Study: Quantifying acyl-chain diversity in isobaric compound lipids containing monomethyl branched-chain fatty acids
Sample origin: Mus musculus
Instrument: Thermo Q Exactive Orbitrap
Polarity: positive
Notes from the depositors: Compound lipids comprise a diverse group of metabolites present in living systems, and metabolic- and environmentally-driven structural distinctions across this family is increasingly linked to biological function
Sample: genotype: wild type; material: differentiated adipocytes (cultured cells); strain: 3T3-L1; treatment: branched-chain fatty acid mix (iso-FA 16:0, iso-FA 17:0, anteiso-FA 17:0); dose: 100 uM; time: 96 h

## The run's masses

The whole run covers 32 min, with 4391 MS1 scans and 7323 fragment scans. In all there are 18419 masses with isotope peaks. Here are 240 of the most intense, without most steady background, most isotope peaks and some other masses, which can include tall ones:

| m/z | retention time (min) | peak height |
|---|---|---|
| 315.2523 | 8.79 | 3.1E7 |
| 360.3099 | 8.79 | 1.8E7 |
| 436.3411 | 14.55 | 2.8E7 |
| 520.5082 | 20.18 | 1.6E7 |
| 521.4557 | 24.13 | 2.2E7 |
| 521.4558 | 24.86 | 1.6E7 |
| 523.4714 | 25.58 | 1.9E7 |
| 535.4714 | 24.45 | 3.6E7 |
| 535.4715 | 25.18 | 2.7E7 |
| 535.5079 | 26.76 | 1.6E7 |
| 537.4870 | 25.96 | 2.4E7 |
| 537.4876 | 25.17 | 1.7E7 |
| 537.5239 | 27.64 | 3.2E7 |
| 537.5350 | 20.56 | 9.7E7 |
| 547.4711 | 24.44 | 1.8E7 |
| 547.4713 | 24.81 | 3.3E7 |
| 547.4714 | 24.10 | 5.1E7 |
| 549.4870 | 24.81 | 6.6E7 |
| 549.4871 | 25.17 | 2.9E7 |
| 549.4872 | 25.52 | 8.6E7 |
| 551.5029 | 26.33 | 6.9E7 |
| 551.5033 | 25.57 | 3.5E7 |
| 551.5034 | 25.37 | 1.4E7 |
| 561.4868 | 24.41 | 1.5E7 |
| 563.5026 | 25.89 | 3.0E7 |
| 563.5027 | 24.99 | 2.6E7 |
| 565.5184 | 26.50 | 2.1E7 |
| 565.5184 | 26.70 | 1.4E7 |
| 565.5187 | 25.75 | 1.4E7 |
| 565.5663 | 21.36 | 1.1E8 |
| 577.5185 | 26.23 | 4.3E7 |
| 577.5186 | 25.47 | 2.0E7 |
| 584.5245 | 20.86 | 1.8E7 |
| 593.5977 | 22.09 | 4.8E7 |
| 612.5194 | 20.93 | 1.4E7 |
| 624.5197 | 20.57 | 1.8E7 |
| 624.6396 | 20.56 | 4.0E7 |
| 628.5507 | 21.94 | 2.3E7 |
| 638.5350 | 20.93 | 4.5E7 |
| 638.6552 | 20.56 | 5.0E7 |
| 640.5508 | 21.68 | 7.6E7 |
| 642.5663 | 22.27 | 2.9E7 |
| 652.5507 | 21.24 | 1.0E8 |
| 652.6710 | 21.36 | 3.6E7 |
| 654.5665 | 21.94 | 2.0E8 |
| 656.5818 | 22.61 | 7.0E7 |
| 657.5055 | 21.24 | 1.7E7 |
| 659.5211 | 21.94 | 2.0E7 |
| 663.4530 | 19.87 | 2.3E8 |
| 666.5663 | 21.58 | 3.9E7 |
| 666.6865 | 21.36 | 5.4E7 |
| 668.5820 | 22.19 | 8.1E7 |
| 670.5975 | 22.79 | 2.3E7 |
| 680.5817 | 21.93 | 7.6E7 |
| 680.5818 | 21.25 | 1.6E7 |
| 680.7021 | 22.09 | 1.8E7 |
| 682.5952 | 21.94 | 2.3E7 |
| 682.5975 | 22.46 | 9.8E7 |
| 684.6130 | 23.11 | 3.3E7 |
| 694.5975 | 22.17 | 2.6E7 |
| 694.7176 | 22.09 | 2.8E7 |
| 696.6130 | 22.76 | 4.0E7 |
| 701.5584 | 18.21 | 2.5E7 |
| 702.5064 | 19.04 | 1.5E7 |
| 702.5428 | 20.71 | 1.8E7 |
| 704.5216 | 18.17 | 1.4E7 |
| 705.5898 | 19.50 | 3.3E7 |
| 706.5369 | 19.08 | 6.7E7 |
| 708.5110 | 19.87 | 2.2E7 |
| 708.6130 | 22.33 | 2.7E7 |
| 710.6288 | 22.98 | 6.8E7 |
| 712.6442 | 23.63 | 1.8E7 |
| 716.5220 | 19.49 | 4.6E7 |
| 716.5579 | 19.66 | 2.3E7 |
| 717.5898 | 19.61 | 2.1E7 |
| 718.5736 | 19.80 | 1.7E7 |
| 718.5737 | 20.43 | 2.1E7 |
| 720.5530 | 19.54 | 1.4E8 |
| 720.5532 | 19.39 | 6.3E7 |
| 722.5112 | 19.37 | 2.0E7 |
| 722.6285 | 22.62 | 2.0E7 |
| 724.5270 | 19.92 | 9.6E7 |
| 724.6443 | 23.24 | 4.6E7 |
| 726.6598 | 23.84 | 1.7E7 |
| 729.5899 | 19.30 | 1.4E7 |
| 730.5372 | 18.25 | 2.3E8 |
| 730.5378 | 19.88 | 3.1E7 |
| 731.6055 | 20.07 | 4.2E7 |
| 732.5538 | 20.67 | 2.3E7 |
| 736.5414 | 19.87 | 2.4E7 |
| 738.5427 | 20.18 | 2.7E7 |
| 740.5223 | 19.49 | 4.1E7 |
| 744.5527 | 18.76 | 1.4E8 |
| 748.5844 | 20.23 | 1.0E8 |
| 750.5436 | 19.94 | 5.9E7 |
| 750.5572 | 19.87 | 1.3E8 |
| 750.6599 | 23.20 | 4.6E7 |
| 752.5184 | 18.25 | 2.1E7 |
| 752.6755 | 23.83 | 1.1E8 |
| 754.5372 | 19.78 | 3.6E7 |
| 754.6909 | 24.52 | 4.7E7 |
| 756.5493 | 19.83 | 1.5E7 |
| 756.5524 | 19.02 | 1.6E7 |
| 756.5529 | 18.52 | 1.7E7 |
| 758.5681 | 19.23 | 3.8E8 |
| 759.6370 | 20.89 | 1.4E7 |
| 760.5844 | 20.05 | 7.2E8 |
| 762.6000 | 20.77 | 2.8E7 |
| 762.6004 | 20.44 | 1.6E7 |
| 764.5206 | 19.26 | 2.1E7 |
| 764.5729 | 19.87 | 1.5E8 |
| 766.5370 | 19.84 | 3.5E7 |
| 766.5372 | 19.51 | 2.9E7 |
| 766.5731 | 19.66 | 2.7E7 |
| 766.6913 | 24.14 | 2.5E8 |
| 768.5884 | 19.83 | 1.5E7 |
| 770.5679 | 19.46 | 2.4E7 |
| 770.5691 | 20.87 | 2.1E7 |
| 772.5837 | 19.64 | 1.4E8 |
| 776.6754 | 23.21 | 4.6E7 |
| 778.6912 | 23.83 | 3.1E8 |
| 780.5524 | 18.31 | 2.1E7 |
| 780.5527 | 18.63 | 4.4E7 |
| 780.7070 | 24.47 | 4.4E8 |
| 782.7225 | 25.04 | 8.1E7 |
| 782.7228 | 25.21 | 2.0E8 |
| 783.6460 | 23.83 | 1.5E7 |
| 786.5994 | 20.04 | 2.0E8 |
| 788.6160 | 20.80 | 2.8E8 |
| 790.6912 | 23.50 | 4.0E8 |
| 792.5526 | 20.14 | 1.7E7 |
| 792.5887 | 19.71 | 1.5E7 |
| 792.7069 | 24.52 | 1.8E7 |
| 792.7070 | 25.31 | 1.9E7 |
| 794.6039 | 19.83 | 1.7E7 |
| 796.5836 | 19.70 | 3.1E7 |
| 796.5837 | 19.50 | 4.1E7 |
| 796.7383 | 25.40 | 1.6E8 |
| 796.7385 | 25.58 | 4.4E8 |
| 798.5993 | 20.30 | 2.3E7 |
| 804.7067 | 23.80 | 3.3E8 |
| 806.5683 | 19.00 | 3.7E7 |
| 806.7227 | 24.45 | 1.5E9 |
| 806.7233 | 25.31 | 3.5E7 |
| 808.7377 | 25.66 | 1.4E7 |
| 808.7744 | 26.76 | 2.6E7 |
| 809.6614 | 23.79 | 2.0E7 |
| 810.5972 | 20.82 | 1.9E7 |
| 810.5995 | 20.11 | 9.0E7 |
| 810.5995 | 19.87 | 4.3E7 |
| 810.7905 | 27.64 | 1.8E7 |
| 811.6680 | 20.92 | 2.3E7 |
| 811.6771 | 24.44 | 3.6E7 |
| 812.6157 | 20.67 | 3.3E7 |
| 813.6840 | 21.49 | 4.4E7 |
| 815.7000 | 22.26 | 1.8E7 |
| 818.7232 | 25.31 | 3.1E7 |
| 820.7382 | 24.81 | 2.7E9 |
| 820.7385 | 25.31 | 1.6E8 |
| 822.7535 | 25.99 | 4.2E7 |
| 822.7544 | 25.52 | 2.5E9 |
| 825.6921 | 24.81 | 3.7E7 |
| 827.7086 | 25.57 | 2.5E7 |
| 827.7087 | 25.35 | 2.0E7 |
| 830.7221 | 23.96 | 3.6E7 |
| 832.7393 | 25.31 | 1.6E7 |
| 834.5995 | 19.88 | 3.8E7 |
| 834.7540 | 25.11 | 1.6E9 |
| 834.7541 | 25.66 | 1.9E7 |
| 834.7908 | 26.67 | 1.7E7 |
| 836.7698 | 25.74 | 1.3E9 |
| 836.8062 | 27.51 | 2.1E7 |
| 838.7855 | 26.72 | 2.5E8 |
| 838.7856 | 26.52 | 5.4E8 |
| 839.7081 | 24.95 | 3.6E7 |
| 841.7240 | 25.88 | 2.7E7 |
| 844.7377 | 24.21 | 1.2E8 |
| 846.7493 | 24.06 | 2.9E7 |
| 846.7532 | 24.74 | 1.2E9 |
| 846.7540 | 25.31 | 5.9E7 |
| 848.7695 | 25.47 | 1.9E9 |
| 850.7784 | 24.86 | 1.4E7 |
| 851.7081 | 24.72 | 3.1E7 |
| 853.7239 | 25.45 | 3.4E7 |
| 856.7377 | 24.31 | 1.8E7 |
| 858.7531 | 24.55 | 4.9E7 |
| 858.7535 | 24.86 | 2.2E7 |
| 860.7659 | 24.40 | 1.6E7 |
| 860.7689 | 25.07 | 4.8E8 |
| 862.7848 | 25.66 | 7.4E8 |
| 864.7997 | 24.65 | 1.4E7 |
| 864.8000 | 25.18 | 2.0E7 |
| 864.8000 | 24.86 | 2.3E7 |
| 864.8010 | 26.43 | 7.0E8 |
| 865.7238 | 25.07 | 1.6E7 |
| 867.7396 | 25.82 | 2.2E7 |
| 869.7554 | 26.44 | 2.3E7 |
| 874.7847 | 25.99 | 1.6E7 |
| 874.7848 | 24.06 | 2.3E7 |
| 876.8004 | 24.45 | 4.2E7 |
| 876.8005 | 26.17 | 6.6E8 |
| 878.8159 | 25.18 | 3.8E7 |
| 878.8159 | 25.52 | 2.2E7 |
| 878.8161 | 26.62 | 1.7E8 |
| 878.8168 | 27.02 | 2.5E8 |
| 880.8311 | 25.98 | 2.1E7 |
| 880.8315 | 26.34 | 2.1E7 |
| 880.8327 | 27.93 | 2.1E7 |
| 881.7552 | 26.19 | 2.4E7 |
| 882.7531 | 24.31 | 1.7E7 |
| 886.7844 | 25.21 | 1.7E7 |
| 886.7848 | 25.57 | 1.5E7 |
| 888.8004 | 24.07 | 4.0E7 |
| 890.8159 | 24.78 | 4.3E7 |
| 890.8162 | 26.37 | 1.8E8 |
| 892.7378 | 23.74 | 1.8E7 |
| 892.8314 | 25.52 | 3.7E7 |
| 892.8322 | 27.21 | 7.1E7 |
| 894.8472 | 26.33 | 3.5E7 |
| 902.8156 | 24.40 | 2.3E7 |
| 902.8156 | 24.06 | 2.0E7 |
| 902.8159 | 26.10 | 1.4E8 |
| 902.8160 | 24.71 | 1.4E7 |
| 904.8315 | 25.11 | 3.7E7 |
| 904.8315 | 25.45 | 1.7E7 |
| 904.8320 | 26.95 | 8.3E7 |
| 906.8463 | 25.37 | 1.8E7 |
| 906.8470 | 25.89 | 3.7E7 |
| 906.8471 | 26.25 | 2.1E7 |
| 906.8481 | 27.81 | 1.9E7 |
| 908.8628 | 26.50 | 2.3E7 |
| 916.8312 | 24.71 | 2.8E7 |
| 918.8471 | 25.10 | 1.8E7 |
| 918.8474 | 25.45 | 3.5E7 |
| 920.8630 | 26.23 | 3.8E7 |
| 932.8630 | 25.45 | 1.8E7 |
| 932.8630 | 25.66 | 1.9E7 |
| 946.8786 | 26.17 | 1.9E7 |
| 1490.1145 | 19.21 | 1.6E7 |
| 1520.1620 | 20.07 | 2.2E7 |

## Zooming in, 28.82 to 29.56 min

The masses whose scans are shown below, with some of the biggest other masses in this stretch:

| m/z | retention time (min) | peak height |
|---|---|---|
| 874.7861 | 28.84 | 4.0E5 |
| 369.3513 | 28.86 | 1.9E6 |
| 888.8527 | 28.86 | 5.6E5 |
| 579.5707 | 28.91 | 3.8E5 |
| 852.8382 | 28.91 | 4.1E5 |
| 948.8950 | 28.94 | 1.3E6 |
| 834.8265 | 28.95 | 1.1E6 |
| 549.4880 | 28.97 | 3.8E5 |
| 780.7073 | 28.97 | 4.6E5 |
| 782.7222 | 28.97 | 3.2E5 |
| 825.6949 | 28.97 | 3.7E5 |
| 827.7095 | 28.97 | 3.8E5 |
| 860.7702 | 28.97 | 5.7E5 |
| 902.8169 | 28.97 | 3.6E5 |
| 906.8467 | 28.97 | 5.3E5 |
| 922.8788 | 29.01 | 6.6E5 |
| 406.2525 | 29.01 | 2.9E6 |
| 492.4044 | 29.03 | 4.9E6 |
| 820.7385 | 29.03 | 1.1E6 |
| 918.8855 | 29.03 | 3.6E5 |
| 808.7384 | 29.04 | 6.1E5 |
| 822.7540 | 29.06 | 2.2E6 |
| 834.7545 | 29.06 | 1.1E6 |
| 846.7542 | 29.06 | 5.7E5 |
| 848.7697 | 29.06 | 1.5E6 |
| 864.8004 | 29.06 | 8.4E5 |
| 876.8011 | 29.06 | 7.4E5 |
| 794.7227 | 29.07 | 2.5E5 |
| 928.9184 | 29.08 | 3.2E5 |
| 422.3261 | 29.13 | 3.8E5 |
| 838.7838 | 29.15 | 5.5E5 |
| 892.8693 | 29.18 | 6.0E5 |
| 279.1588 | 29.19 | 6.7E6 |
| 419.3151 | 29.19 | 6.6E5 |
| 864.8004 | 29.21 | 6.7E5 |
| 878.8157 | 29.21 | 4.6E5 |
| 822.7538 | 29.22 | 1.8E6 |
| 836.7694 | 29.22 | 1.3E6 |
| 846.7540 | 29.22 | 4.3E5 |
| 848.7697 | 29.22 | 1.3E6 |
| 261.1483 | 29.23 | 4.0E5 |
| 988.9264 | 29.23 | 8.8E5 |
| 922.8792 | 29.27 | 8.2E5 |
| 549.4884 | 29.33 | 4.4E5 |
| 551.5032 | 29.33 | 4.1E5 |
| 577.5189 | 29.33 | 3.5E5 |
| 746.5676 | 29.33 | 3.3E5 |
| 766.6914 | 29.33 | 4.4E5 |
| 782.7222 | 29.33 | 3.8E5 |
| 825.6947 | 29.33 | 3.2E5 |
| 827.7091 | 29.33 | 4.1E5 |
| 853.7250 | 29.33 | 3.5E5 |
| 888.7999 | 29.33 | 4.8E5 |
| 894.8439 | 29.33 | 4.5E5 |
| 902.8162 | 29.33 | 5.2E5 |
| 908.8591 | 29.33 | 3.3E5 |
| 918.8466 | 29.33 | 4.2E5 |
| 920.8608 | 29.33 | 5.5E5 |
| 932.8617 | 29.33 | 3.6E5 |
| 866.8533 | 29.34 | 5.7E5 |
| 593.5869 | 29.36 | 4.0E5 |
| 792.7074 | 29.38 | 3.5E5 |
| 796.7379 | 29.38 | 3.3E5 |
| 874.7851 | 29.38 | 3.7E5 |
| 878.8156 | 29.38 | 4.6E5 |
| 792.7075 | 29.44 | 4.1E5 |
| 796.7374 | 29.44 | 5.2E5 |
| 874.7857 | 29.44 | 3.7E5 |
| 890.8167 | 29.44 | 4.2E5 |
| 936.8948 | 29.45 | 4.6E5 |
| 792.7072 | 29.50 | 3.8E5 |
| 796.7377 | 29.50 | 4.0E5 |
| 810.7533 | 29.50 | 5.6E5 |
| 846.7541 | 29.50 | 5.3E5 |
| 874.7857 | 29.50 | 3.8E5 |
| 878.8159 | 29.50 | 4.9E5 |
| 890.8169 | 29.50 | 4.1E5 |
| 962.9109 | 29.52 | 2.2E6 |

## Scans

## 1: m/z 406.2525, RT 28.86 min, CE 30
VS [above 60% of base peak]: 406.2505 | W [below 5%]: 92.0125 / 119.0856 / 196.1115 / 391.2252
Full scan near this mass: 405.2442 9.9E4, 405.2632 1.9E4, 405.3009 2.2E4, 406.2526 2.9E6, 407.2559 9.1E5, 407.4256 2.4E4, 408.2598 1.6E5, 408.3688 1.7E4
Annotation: Assigned ions: 196.1115 C14H14N+, 119.0856 C9H11+. Tentatively diAMS, CC(C)(c1ccccc1)c1ccc(Nc2ccc(C(C)(C)c3ccccc3)cc2)cc1 (C30H31N, [M+H]+). Confidence 0.68. Class: Benzene and substituted derivatives.
Candidates for C30H31N [M+H]+, with the chance of each: diAMS, CC(C)(c1ccccc1)c1ccc(Nc2ccc(C(C)(C)c3ccccc3)cc2)cc1 (68%); something else (32%)

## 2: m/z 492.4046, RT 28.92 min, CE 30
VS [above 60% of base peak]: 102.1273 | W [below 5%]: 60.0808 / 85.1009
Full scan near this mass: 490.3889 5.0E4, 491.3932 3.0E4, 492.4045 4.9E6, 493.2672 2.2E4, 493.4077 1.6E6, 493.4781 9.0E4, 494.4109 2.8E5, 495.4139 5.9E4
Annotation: Tentative composition C30H54NO4+. Confidence 0.81.

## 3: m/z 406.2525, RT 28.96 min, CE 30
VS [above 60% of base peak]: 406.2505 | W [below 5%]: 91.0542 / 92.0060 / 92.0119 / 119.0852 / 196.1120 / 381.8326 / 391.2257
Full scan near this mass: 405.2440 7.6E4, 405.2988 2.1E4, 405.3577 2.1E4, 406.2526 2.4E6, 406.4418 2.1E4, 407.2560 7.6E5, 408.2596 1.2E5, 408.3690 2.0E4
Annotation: Fragment formulas: 196.1120 C14H14N+, 119.0852 C9H11+, 91.0542 C7H7+. Tentatively diAMS, CC(C)(c1ccccc1)c1ccc(Nc2ccc(C(C)(C)c3ccccc3)cc2)cc1 (C30H31N, [M+H]+). Confidence 0.68. Class: Benzene and substituted derivatives.
Candidates for C30H31N [M+H]+, with the chance of each: diAMS, CC(C)(c1ccccc1)c1ccc(Nc2ccc(C(C)(C)c3ccccc3)cc2)cc1 (68%); something else (32%)

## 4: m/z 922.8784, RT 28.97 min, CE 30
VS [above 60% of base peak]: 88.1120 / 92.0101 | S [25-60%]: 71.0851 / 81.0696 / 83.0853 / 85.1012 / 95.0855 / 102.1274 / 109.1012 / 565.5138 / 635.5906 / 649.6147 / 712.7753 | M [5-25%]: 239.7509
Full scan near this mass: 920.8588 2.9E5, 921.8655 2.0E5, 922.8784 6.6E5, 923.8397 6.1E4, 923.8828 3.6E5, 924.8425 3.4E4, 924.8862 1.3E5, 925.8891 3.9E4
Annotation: Fragment formulas: 109.1012 C8H13+, 95.0855 C7H11+, 85.1012 C6H13+, 81.0696 C6H9+. Composition C58H116NO6+; not identified further. Confidence 0.92. Class: Glycerolipids.

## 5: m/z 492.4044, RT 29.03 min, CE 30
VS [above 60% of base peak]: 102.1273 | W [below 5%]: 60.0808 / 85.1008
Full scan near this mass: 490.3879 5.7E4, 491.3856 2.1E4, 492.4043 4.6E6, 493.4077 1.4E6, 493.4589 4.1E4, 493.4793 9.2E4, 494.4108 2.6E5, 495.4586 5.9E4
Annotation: Tentative composition C30H54NO4+. Confidence 0.81.

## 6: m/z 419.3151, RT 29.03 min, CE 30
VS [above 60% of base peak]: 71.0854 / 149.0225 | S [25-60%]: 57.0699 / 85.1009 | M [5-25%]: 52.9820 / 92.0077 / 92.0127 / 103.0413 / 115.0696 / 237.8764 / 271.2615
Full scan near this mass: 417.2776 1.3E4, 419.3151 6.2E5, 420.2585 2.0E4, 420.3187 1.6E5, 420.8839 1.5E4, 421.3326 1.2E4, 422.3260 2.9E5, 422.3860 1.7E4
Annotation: Assigned ions: 271.2615 C17H35O2+, 149.0225 C8H5O3+, 85.1009 C6H13+, 71.0854 C5H11+, 57.0699 C4H9+. C26H43O4+; most likely C26H42O4 as [M+H]+. No structure assigned. Confidence 0.96. Class: Benzene and substituted derivatives.

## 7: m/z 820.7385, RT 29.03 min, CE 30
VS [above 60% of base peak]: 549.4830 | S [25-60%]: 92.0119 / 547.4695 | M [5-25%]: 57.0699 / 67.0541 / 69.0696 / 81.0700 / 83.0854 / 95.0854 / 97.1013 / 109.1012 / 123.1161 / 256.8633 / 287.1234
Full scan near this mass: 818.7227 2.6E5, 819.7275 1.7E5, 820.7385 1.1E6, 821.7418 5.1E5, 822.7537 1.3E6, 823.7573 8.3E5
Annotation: Assigned product ions: 547.4695 C35H63O4+, 109.1012 C8H13+, 97.1013 C7H13+, 95.0854 C7H11+, 83.0854 C6H11+, 81.0700 C6H9+. Level 3: TG 48:2 | C51H94O6 | [M+NH4]+. Sum composition; the individual chains are not resolved.

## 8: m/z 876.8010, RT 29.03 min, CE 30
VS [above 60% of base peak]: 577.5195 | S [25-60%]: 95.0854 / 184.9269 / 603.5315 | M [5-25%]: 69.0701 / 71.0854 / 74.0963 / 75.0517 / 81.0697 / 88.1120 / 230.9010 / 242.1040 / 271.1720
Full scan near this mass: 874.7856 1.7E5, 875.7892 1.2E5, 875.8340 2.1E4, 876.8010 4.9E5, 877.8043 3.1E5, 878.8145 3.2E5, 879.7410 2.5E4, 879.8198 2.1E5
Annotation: Peaks explained: 603.5315 C39H71O4+, 577.5195 C37H69O4+, 95.0854 C7H11+. Composition C55H106NO6+; not identified further. Confidence 1.00. Class: Glycerolipids.

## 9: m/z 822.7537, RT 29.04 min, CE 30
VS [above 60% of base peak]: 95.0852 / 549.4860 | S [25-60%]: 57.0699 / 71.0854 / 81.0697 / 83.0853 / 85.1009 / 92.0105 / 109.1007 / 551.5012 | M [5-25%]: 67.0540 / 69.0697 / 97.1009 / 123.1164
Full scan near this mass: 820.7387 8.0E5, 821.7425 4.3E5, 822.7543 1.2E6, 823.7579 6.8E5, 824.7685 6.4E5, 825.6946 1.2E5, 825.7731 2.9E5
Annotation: Fragments: 551.5012 C35H67O4+, 549.4860 C35H65O4+, 95.0852 C7H11+, 83.0853 C6H11+, 81.0697 C6H9+, 71.0854 C5H11+. [M+NH4]+ of TG 48:1, C51H96O6 (rule-based lipid annotation). Sum composition; the individual chains are not resolved.

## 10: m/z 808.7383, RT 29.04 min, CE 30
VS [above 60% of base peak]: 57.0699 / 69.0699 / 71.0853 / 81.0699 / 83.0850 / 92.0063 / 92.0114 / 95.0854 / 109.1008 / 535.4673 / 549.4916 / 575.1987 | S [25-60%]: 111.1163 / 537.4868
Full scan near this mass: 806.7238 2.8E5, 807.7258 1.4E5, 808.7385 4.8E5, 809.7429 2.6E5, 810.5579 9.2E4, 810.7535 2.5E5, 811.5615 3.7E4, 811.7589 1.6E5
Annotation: Assigned ions: 109.1008 C8H13+, 95.0854 C7H11+, 83.0850 C6H11+, 81.0699 C6H9+, 71.0853 C5H11+, 57.0699 C4H9+. Tentative composition C50H98NO6+.

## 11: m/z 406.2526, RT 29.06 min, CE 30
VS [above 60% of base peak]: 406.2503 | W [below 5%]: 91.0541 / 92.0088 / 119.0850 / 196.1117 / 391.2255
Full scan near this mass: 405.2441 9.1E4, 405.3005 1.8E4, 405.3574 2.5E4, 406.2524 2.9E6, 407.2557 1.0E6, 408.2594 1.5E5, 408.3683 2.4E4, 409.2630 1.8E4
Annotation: Peaks explained: 196.1117 C14H14N+, 119.0850 C9H11+, 91.0541 C7H7+. Tentatively diAMS, CC(C)(c1ccccc1)c1ccc(Nc2ccc(C(C)(C)c3ccccc3)cc2)cc1 (C30H31N, [M+H]+). Confidence 0.68. Class: Benzene and substituted derivatives.
Candidates for C30H31N [M+H]+, with the chance of each: diAMS, CC(C)(c1ccccc1)c1ccc(Nc2ccc(C(C)(C)c3ccccc3)cc2)cc1 (68%); something else (32%)

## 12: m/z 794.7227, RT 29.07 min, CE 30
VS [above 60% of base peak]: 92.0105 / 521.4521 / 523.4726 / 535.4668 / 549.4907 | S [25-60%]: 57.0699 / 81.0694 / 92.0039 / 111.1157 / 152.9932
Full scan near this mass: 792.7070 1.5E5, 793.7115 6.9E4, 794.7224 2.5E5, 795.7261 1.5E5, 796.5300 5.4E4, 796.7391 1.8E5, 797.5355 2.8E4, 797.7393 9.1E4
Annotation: Fragments: 523.4726 C33H63O4+, 81.0694 C6H9+. Composition C49H96NO6+; not identified further.

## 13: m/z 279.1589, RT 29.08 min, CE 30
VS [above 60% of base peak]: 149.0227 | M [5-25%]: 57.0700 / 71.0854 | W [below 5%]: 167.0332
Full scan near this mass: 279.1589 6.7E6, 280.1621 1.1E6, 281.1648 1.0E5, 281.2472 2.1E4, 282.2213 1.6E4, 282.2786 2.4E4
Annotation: Fragment formulas: 149.0227 C8H5O3+, 57.0700 C4H9+. Tentatively MEHP, CCCCC(CC)COC(=O)c1ccccc1C(=O)O (C16H22O4, [M+H]+). Confidence 0.66. Class: Benzene and substituted derivatives.
Candidates for C16H22O4 [M+H]+, with the chance of each: MEHP, CCCCC(CC)COC(=O)c1ccccc1C(=O)O (66%); Octyl hydrogen phthalate, CCCCCCCCOC(=O)c1ccccc1C(=O)O (4%); something else (30%)

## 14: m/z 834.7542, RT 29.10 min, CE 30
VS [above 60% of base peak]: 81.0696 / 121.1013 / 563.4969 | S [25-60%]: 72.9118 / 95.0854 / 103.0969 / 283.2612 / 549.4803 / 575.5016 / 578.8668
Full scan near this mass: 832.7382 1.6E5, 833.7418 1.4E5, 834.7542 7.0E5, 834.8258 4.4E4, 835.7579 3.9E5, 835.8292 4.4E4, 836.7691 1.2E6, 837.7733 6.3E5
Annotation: Assigned product ions: 121.1013 C9H13+, 95.0854 C7H11+, 81.0696 C6H9+. Composition C52H100NO6+; not identified further.

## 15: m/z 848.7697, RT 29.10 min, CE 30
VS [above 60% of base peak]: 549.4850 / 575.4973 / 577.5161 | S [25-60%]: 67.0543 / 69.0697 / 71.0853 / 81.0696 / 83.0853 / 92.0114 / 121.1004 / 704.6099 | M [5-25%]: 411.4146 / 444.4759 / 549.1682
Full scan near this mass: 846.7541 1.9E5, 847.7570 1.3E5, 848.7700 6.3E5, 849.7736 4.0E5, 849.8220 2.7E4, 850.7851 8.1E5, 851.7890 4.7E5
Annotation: Fragments: 577.5161 C37H69O4+, 549.4850 C35H65O4+, 121.1004 C9H13+, 83.0853 C6H11+, 81.0696 C6H9+, 69.0697 C5H9+. Composition C53H102NO6+; not identified further. Confidence 1.00. Class: Glycerolipids.

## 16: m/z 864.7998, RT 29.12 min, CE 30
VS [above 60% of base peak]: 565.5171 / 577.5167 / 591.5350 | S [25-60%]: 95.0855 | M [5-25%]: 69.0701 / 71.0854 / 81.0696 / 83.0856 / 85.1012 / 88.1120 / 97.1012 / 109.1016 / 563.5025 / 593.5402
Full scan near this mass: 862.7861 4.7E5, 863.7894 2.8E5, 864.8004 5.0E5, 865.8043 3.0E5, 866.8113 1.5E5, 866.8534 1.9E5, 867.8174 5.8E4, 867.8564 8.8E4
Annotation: Fragment formulas: 591.5350 C38H71O4+, 577.5167 C37H69O4+, 565.5171 C36H69O4+, 95.0855 C7H11+. Composition C54H106NO6+; not identified further. Confidence 1.00. Class: Glycerolipids.

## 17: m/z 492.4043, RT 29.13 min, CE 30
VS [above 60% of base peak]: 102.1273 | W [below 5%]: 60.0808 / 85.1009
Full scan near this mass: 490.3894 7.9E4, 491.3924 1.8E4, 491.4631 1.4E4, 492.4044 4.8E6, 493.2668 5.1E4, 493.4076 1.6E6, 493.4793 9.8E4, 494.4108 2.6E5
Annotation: Tentative composition C30H54NO4+. Confidence 0.81.

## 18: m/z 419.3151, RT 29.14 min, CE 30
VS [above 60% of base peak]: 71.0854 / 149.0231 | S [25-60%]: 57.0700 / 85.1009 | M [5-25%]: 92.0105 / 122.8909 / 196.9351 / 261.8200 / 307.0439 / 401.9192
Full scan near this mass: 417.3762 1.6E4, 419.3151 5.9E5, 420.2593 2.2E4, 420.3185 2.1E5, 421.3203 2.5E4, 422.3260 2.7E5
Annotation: Fragment formulas: 149.0231 C8H5O3+, 71.0854 C5H11+. C26H43O4+; most likely C26H42O4 as [M+H]+. No structure assigned. Confidence 0.97. Class: Benzene and substituted derivatives.

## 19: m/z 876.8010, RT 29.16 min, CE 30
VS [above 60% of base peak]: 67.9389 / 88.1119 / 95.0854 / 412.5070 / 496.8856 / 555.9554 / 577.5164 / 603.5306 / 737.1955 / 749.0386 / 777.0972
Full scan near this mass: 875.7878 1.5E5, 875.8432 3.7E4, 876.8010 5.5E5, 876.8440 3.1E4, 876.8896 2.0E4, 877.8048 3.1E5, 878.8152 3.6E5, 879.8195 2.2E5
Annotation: Peaks explained: 577.5164 C37H69O4+, 95.0854 C7H11+. Composition C55H106NO6+; not identified further. Much of the strong signal is not assigned to this ion.

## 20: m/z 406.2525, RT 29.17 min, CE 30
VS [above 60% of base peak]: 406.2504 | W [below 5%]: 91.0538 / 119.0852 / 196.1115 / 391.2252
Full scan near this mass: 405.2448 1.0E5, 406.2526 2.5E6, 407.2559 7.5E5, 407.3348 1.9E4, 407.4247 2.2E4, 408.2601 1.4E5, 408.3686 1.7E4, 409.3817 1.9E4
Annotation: Assigned product ions: 196.1115 C14H14N+, 119.0852 C9H11+, 91.0538 C7H7+. [M+H]+ of C30H31N, probably diAMS, CC(C)(c1ccccc1)c1ccc(Nc2ccc(C(C)(C)c3ccccc3)cc2)cc1. Confidence 0.85. Class: Benzene and substituted derivatives.
Candidates for C30H31N [M+H]+, with the chance of each: diAMS, CC(C)(c1ccccc1)c1ccc(Nc2ccc(C(C)(C)c3ccccc3)cc2)cc1 (85%); something else (15%)

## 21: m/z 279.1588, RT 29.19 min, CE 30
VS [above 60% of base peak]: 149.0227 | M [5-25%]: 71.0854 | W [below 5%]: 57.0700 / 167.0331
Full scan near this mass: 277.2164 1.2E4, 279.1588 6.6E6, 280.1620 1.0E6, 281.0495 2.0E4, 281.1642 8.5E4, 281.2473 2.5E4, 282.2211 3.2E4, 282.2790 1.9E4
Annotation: Tentatively MEHP, CCCCC(CC)COC(=O)c1ccccc1C(=O)O (C16H22O4, [M+H]+). Confidence 0.66. Class: Benzene and substituted derivatives.
Candidates for C16H22O4 [M+H]+, with the chance of each: MEHP, CCCCC(CC)COC(=O)c1ccccc1C(=O)O (66%); Octyl hydrogen phthalate, CCCCCCCCOC(=O)c1ccccc1C(=O)O (4%); something else (30%)

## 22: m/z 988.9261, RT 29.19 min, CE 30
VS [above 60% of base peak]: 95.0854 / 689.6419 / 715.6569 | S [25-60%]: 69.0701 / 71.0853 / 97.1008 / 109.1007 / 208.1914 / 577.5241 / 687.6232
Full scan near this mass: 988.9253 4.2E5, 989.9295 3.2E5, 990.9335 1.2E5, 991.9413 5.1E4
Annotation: Peaks explained: 715.6569 C47H87O4+, 689.6419 C45H85O4+, 109.1007 C8H13+, 97.1008 C7H13+, 95.0854 C7H11+, 69.0701 C5H9+. Tentative composition C63H122NO6+.

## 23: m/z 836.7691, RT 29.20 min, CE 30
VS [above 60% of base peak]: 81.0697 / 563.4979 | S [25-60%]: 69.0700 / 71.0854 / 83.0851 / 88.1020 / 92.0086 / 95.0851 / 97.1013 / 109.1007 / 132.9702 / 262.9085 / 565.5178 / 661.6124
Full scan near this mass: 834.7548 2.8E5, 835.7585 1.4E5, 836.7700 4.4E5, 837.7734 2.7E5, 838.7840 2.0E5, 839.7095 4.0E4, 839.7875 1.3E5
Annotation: Assigned ions: 95.0851 C7H11+, 81.0697 C6H9+. Composition C52H102NO6+; not identified further. Confidence 1.00. Class: Glycerolipids.

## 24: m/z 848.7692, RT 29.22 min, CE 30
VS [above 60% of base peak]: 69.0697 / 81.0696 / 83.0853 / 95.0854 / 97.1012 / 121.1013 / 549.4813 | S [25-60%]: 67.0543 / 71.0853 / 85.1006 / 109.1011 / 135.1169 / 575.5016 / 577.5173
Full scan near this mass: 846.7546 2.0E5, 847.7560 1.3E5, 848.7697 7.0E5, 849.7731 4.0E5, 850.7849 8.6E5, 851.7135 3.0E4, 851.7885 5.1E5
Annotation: Peaks explained: 95.0854 C7H11+, 83.0853 C6H11+, 81.0696 C6H9+, 69.0697 C5H9+. Composition C53H102NO6+; not identified further. Confidence 1.00. Class: Glycerolipids.

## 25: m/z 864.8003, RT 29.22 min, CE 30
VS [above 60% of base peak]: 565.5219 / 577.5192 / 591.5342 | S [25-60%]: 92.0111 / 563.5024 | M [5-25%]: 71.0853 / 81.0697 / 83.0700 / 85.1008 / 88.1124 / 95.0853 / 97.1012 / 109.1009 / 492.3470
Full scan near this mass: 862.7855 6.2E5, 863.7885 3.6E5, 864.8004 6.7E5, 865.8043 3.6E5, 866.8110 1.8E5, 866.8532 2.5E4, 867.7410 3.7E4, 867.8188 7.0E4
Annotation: Fragment formulas: 591.5342 C38H71O4+, 577.5192 C37H69O4+. Composition C54H106NO6+; not identified further. Confidence 1.00. Class: Glycerolipids.

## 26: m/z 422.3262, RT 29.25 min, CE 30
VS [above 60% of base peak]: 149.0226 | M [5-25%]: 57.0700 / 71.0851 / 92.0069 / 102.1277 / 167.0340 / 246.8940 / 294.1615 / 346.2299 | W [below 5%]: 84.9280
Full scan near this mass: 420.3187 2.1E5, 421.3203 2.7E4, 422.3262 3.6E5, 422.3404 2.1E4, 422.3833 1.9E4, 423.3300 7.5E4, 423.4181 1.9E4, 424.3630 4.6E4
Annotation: Assigned ions: 167.0340 C8H7O4+, 149.0226 C8H5O3+, 71.0851 C5H11+. C25H44NO4+; most likely C25H40O4 as [M+NH4]+. No structure assigned. Confidence 0.92. Class: Benzene and substituted derivatives.

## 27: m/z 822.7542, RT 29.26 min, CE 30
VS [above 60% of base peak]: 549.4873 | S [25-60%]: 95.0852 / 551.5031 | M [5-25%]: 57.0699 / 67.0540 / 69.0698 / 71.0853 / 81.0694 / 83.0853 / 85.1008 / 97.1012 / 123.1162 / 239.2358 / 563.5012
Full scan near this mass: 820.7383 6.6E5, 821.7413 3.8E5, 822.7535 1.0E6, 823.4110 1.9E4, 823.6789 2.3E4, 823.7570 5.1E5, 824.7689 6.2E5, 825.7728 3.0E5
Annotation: Assigned product ions: 551.5031 C35H67O4+, 549.4873 C35H65O4+. Level 3: TG 48:1 | C51H96O6 | [M+NH4]+.

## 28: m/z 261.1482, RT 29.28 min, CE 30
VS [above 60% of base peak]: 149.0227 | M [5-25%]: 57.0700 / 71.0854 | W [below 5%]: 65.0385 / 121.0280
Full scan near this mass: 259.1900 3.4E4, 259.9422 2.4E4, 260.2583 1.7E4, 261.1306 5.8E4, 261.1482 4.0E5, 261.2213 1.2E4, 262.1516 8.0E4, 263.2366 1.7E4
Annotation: Fragment formulas: 149.0227 C8H5O3+, 71.0854 C5H11+. Composition C16H21O3+; not identified further. Confidence 1.00. Class: Benzene and substituted derivatives.

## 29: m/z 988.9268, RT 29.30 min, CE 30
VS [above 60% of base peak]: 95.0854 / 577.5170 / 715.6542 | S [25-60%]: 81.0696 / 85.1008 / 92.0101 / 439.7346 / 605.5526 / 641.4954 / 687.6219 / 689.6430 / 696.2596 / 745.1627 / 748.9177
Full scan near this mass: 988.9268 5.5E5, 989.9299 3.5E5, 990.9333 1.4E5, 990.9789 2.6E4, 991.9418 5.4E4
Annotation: Peaks explained: 689.6430 C45H85O4+, 577.5170 C37H69O4+, 95.0854 C7H11+, 85.1008 C6H13+, 81.0696 C6H9+. Level 3: TG 60:2 | C63H118O6 | [M+NH4]+.

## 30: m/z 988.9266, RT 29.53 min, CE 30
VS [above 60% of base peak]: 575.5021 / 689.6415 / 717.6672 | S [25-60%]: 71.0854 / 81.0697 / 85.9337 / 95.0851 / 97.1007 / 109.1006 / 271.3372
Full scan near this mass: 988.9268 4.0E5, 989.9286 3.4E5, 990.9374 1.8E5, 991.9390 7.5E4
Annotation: Tentative composition C63H122NO6+.

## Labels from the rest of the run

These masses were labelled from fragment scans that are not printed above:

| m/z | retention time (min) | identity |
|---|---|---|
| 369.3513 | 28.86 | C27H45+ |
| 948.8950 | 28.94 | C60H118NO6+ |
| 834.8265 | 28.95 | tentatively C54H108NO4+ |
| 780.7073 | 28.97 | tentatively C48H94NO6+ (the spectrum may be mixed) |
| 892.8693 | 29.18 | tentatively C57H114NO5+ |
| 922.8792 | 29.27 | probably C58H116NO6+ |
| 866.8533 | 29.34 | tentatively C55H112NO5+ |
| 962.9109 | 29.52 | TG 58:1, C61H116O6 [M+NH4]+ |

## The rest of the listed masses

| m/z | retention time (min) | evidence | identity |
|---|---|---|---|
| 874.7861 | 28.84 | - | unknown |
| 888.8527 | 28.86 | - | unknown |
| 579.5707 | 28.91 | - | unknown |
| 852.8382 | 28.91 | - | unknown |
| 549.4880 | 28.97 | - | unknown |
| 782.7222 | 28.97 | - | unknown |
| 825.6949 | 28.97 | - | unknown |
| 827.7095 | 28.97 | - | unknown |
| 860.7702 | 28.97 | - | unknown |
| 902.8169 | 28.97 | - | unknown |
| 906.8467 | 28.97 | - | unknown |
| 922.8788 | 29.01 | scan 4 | C58H116NO6+ |
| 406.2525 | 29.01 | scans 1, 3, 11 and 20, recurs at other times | likely diAMS, C30H31N [M+H]+, usually a lab contaminant (perhaps background, or a peak's tail) |
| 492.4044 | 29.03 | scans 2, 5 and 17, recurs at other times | tentatively C30H54NO4+ (perhaps background, or a peak's tail) |
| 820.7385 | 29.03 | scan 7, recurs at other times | TG 48:2, C51H94O6 [M+NH4]+ (perhaps background, or a peak's tail) |
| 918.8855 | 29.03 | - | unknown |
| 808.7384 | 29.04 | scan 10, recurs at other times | tentatively C50H98NO6+ (perhaps background, or a peak's tail) |
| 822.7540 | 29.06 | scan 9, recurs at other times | TG 48:1, C51H96O6 [M+NH4]+ (perhaps background, or a peak's tail) |
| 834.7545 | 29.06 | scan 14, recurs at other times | probably C52H100NO6+ (perhaps background, or a peak's tail) |
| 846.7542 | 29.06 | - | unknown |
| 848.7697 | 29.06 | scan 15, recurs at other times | C53H102NO6+ (perhaps background, or a peak's tail) |
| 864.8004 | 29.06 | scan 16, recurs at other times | C54H106NO6+ (perhaps background, or a peak's tail) |
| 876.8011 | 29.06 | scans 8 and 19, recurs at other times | C55H106NO6+ (perhaps background, or a peak's tail) |
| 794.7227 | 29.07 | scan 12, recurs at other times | probably C49H96NO6+ (perhaps background, or a peak's tail) |
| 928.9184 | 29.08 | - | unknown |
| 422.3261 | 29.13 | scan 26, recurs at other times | probably C25H40O4 [M+NH4]+ (perhaps background, or a peak's tail) |
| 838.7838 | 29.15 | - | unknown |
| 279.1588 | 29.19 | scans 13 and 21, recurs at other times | tentatively MEHP, C16H22O4 [M+H]+, usually a lab contaminant (perhaps background, or a peak's tail) |
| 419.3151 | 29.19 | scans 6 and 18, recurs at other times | probably C26H42O4 [M+H]+ (perhaps background, or a peak's tail) |
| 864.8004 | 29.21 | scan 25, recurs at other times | C54H106NO6+ (perhaps background, or a peak's tail) |
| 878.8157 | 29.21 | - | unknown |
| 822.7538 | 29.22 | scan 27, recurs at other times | TG 48:1, C51H96O6 [M+NH4]+ (perhaps background, or a peak's tail) |
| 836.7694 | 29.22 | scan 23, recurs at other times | C52H102NO6+ (perhaps background, or a peak's tail) |
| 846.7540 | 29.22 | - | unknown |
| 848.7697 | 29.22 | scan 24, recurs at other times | C53H102NO6+ (perhaps background, or a peak's tail) |
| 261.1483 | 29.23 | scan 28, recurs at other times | C16H21O3+ (perhaps background, or a peak's tail) |
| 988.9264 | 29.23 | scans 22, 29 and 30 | TG 60:2, C63H118O6 [M+NH4]+ |
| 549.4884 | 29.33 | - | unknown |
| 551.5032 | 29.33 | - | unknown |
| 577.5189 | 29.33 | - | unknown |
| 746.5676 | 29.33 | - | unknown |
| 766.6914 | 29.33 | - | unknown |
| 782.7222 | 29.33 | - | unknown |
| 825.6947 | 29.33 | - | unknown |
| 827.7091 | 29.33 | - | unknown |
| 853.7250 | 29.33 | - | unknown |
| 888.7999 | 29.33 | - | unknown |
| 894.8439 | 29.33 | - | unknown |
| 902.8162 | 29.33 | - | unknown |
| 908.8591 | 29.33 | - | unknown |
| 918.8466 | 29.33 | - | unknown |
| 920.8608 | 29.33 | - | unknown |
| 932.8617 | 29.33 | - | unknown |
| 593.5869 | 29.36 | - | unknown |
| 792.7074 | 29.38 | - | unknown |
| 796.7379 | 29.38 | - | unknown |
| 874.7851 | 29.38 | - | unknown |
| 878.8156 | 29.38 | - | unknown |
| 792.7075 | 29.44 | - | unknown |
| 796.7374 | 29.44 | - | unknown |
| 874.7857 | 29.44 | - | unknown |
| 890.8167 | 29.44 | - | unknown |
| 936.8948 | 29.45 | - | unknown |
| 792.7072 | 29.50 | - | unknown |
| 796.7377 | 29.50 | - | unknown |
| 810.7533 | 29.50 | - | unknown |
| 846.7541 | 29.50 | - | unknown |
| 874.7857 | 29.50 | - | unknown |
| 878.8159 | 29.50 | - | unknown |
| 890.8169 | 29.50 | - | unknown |